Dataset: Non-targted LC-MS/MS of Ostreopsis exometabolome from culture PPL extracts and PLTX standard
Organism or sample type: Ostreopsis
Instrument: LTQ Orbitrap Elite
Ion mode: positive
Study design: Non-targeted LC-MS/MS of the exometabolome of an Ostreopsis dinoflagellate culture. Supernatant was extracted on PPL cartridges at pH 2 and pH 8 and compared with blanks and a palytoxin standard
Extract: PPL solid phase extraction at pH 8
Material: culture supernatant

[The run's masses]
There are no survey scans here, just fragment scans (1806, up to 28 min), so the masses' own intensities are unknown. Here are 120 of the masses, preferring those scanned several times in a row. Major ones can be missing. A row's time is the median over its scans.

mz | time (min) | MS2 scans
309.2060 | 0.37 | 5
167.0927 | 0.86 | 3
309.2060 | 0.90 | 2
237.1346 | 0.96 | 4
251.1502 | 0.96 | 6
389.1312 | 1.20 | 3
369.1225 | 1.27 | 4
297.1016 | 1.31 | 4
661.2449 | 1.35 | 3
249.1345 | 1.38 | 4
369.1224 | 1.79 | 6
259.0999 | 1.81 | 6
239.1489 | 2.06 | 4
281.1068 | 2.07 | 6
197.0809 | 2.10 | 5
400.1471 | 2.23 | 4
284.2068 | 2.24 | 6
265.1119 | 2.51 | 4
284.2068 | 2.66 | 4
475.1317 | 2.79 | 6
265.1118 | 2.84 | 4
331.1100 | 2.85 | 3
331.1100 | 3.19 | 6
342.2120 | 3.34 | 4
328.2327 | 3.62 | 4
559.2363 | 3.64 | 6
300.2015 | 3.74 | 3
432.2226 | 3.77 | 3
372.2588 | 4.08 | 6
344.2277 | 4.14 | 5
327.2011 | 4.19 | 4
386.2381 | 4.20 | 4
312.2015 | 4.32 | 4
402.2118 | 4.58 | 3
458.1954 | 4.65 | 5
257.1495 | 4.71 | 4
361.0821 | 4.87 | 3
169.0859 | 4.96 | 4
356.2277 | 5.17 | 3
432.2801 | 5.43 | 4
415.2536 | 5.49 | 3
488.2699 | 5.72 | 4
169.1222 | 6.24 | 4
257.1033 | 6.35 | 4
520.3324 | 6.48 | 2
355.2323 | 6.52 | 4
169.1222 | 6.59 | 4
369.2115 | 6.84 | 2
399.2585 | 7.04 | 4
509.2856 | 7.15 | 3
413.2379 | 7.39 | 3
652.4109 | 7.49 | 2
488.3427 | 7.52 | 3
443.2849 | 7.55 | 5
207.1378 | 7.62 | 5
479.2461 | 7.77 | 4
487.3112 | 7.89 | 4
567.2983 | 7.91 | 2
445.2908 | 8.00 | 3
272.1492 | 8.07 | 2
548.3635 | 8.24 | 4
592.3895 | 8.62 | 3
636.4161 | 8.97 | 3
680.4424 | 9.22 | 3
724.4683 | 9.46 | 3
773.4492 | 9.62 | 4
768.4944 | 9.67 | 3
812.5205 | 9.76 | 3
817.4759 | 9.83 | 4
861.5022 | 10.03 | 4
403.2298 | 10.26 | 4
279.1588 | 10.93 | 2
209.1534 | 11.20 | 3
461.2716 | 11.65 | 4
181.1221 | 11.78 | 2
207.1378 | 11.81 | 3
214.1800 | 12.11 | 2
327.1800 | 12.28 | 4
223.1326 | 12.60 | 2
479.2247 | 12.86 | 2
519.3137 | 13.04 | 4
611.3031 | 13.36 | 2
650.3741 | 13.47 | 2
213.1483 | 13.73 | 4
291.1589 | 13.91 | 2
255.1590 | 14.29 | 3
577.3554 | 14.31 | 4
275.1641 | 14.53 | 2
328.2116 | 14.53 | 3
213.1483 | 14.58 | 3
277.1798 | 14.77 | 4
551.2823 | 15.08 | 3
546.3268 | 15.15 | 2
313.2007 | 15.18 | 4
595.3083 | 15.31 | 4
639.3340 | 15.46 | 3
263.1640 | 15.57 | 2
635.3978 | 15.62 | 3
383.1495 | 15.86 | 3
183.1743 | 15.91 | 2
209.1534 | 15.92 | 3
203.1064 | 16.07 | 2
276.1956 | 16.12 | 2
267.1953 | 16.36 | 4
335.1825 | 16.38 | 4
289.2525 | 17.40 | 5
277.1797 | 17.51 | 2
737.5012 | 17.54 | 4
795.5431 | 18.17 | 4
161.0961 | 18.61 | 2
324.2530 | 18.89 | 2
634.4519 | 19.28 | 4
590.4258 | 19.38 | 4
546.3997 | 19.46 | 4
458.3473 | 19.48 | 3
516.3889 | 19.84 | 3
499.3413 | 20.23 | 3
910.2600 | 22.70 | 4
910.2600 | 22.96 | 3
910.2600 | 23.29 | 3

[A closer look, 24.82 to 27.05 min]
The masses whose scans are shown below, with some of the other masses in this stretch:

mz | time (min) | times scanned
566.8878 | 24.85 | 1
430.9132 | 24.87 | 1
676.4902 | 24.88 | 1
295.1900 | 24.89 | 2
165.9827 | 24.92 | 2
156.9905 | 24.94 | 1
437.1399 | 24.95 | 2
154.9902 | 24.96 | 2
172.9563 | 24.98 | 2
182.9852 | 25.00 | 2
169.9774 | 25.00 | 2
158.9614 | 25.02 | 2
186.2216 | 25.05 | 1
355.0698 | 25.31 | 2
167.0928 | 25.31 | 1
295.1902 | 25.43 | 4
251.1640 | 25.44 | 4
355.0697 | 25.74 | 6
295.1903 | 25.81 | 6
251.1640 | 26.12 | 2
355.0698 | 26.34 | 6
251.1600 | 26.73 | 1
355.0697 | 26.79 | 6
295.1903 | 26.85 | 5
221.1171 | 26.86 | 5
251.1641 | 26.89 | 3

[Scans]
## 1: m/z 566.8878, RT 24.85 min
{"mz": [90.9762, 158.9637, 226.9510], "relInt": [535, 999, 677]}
Likely salt cluster ion. Confidence 0.80.

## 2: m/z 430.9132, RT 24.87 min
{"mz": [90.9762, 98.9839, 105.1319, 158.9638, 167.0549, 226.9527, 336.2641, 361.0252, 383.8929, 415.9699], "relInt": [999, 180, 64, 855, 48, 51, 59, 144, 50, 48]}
Likely salt cluster ion. Confidence 0.84.

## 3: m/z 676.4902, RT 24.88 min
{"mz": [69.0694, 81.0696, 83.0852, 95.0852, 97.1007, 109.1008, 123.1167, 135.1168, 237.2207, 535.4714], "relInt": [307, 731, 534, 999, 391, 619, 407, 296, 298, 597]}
Lipid: PE 31:1 (C36H70NO8P, [M+H]+). Sum composition; the individual chains are not resolved.

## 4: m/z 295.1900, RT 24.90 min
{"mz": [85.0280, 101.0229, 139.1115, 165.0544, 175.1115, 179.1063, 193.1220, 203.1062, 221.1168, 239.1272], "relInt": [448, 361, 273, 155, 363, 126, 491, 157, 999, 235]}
Losses from the precursor: C4H8 to 239.1272. Ion C17H27O4+, likely [M+H]+ of C17H26O4; structure open. Confidence 0.87.

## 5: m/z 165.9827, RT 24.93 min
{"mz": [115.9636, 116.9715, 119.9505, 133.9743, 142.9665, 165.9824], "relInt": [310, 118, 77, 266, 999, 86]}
Likely inorganic or metal-containing ion. Confidence 0.80.

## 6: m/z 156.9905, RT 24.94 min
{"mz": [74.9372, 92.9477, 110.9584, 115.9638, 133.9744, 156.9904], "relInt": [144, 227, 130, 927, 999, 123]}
Likely inorganic or metal-containing ion. Confidence 0.80.

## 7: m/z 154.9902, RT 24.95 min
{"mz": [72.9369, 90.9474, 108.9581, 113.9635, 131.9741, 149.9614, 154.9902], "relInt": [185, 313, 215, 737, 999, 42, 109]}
Likely inorganic or metal-containing ion. Confidence 0.80.

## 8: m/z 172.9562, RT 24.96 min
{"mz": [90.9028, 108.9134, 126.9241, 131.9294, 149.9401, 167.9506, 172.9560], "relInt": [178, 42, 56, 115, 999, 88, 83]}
Likely inorganic or metal-containing ion. Confidence 0.80.

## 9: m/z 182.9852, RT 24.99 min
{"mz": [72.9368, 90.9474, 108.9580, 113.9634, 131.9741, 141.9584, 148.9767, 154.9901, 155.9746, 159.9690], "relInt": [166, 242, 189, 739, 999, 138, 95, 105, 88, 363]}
Likely inorganic or metal-containing ion. Confidence 0.80.

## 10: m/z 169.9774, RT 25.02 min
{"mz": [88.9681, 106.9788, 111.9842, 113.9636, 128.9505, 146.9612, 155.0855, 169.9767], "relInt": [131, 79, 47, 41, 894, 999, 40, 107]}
Likely inorganic or metal-containing ion. Confidence 0.80.

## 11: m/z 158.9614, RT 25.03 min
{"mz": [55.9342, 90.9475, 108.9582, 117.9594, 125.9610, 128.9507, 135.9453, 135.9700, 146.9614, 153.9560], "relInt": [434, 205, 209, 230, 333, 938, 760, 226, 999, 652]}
Likely salt cluster ion. Confidence 0.80.

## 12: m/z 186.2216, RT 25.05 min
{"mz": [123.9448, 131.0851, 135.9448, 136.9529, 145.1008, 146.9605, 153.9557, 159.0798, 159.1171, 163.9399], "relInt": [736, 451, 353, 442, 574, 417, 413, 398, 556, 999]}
Tentative composition C12H28N+. The call may need more than this one scan. Much of the strong signal is not assigned to this ion.

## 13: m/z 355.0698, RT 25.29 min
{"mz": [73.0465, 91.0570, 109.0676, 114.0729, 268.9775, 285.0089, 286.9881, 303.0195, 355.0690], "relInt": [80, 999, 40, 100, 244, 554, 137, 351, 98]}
Likely siloxane background ion. Confidence 0.95.

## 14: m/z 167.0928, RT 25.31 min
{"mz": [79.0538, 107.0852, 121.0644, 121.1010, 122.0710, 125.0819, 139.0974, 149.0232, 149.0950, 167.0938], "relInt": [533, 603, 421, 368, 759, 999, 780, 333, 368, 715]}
Losses from the precursor: CO to 139.0974, C2H2O to 125.0819, CH3NO to 122.0710. By mass alone: 139.0974 C6H11N4+, 125.0819 C5H9N4+, 122.0710 C6H8N3+, 121.0644 C8H9O+, 107.0852 C8H11+. Formula candidates: C7H11N4O+, score 0.32. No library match.

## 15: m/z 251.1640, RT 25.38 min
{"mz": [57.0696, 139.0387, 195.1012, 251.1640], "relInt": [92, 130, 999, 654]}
Losses from the precursor: C4H8 to 195.1012. Tentatively 3,5-Di-Tert-Butyl-4-Hydroxybenzoic Acid, CC(C)(C)c1cc(C(=O)O)cc(C(C)(C)C)c1O or a related isomer (C15H22O3, [M+H]+). Confidence 0.57. Class: Benzene and substituted derivatives.
Structure candidates for C15H22O3 [M+H]+, most likely first: 0.29 3,5-Di-Tert-Butyl-4-Hydroxybenzoic Acid, CC(C)(C)c1cc(C(=O)O)cc(C(C)(C)C)c1O; 0.71 none of these

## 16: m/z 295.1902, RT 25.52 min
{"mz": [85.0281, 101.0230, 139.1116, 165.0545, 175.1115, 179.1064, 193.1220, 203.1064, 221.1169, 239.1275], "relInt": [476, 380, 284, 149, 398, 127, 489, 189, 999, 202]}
Losses from the precursor: C4H8 to 239.1275. Ion C17H27O4+, likely [M+H]+ of C17H26O4; structure open. Confidence 0.88.

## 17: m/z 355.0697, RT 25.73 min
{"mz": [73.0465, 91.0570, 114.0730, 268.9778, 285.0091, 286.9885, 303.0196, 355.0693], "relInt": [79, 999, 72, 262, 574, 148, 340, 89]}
Likely siloxane background ion. Confidence 0.95.

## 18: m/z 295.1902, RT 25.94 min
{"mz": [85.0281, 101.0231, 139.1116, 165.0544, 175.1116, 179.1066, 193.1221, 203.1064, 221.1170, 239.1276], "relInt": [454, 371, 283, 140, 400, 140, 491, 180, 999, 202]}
Losses from the precursor: C4H8 to 239.1276. Ion C17H27O4+, likely [M+H]+ of C17H26O4; structure open. Confidence 0.87.

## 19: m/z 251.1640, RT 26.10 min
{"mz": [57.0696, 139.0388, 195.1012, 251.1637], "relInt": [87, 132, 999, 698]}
Losses from the precursor: C4H8 to 195.1012. Tentatively 3,5-Di-Tert-Butyl-4-Hydroxybenzoic Acid, CC(C)(C)c1cc(C(=O)O)cc(C(C)(C)C)c1O or a related isomer (C15H22O3, [M+H]+). Confidence 0.57. Class: Benzene and substituted derivatives.
Structure candidates for C15H22O3 [M+H]+, most likely first: 0.29 3,5-Di-Tert-Butyl-4-Hydroxybenzoic Acid, CC(C)(C)c1cc(C(=O)O)cc(C(C)(C)C)c1O; 0.71 none of these

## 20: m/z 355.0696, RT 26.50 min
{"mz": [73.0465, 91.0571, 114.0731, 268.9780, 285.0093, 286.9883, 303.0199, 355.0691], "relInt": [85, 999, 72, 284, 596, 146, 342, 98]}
Likely siloxane background ion. Confidence 0.95.

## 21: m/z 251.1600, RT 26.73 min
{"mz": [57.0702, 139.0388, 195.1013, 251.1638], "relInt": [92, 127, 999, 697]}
By mass alone: 57.0702 C4H9+. No formula scored well. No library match.

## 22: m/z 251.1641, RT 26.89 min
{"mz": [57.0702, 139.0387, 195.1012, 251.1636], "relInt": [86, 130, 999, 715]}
Losses from the precursor: C4H8 to 195.1012. Tentatively 3,5-Di-Tert-Butyl-4-Hydroxybenzoic Acid, CC(C)(C)c1cc(C(=O)O)cc(C(C)(C)C)c1O or a related isomer (C15H22O3, [M+H]+). Confidence 0.57. Class: Benzene and substituted derivatives.
Structure candidates for C15H22O3 [M+H]+, most likely first: 0.29 3,5-Di-Tert-Butyl-4-Hydroxybenzoic Acid, CC(C)(C)c1cc(C(=O)O)cc(C(C)(C)C)c1O; 0.71 none of these

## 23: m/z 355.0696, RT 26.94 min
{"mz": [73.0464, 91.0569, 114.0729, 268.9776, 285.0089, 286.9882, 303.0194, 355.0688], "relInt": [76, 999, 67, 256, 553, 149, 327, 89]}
Likely siloxane background ion. Confidence 0.95.

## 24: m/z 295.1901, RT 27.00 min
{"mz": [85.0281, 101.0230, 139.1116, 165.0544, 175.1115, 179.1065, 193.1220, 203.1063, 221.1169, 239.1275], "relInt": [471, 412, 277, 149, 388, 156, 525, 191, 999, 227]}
Losses from the precursor: C4H8 to 239.1275. Ion C17H27O4+, likely [M+H]+ of C17H26O4; structure open. Confidence 0.87.

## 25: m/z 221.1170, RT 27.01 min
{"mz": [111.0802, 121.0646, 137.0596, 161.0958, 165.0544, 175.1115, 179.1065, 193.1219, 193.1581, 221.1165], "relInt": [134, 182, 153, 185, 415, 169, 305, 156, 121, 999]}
Losses from the precursor: C2H2O to 179.1065, CH2O2 to 175.1115, C4H8 to 165.0544, C2H4O2 to 161.0958. Composition C13H17O3+; not identified further. This scan alone may not settle the call. Confidence 0.98.

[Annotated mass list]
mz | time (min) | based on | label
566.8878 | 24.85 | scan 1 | probably a salt cluster ion
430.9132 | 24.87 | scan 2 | probably a salt cluster ion
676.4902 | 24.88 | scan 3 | PE 31:1, C36H70NO8P [M+H]+
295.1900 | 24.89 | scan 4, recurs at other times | probably C17H26O4 [M+H]+ (perhaps background, or a peak's tail)
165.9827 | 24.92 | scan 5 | probably an inorganic or metal-containing ion
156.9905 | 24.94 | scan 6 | probably an inorganic or metal-containing ion
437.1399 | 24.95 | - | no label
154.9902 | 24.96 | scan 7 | probably an inorganic or metal-containing ion
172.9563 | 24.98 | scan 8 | probably an inorganic or metal-containing ion
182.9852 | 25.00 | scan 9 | probably an inorganic or metal-containing ion
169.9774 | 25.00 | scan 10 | probably an inorganic or metal-containing ion
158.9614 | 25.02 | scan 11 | probably a salt cluster ion
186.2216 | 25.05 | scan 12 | tentatively C12H28N+ (the spectrum may be mixed)
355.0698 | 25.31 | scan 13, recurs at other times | probably a siloxane background ion (perhaps background, or a peak's tail)
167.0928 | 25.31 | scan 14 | no label
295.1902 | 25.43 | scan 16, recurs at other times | probably C17H26O4 [M+H]+ (perhaps background, or a peak's tail)
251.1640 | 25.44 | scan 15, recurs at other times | tentatively 3,5-Di-Tert-Butyl-4-Hydroxybenzoic Acid or an isomer, C15H22O3 [M+H]+, usually a lab contaminant (perhaps background, or a peak's tail)
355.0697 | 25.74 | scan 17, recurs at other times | probably a siloxane background ion (perhaps background, or a peak's tail)
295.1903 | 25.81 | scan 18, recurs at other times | probably C17H26O4 [M+H]+ (perhaps background, or a peak's tail)
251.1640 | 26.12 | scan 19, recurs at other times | tentatively 3,5-Di-Tert-Butyl-4-Hydroxybenzoic Acid or an isomer, C15H22O3 [M+H]+, usually a lab contaminant (perhaps background, or a peak's tail)
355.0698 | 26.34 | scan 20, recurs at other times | probably a siloxane background ion (perhaps background, or a peak's tail)
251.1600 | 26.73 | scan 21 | no label
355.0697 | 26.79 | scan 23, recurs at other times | probably a siloxane background ion (perhaps background, or a peak's tail)
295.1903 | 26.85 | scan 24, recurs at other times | probably C17H26O4 [M+H]+ (perhaps background, or a peak's tail)
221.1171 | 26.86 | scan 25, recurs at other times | probably C13H17O3+ (perhaps background, or a peak's tail)
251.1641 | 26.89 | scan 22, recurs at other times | tentatively 3,5-Di-Tert-Butyl-4-Hydroxybenzoic Acid or an isomer, C15H22O3 [M+H]+, usually a lab contaminant (perhaps background, or a peak's tail)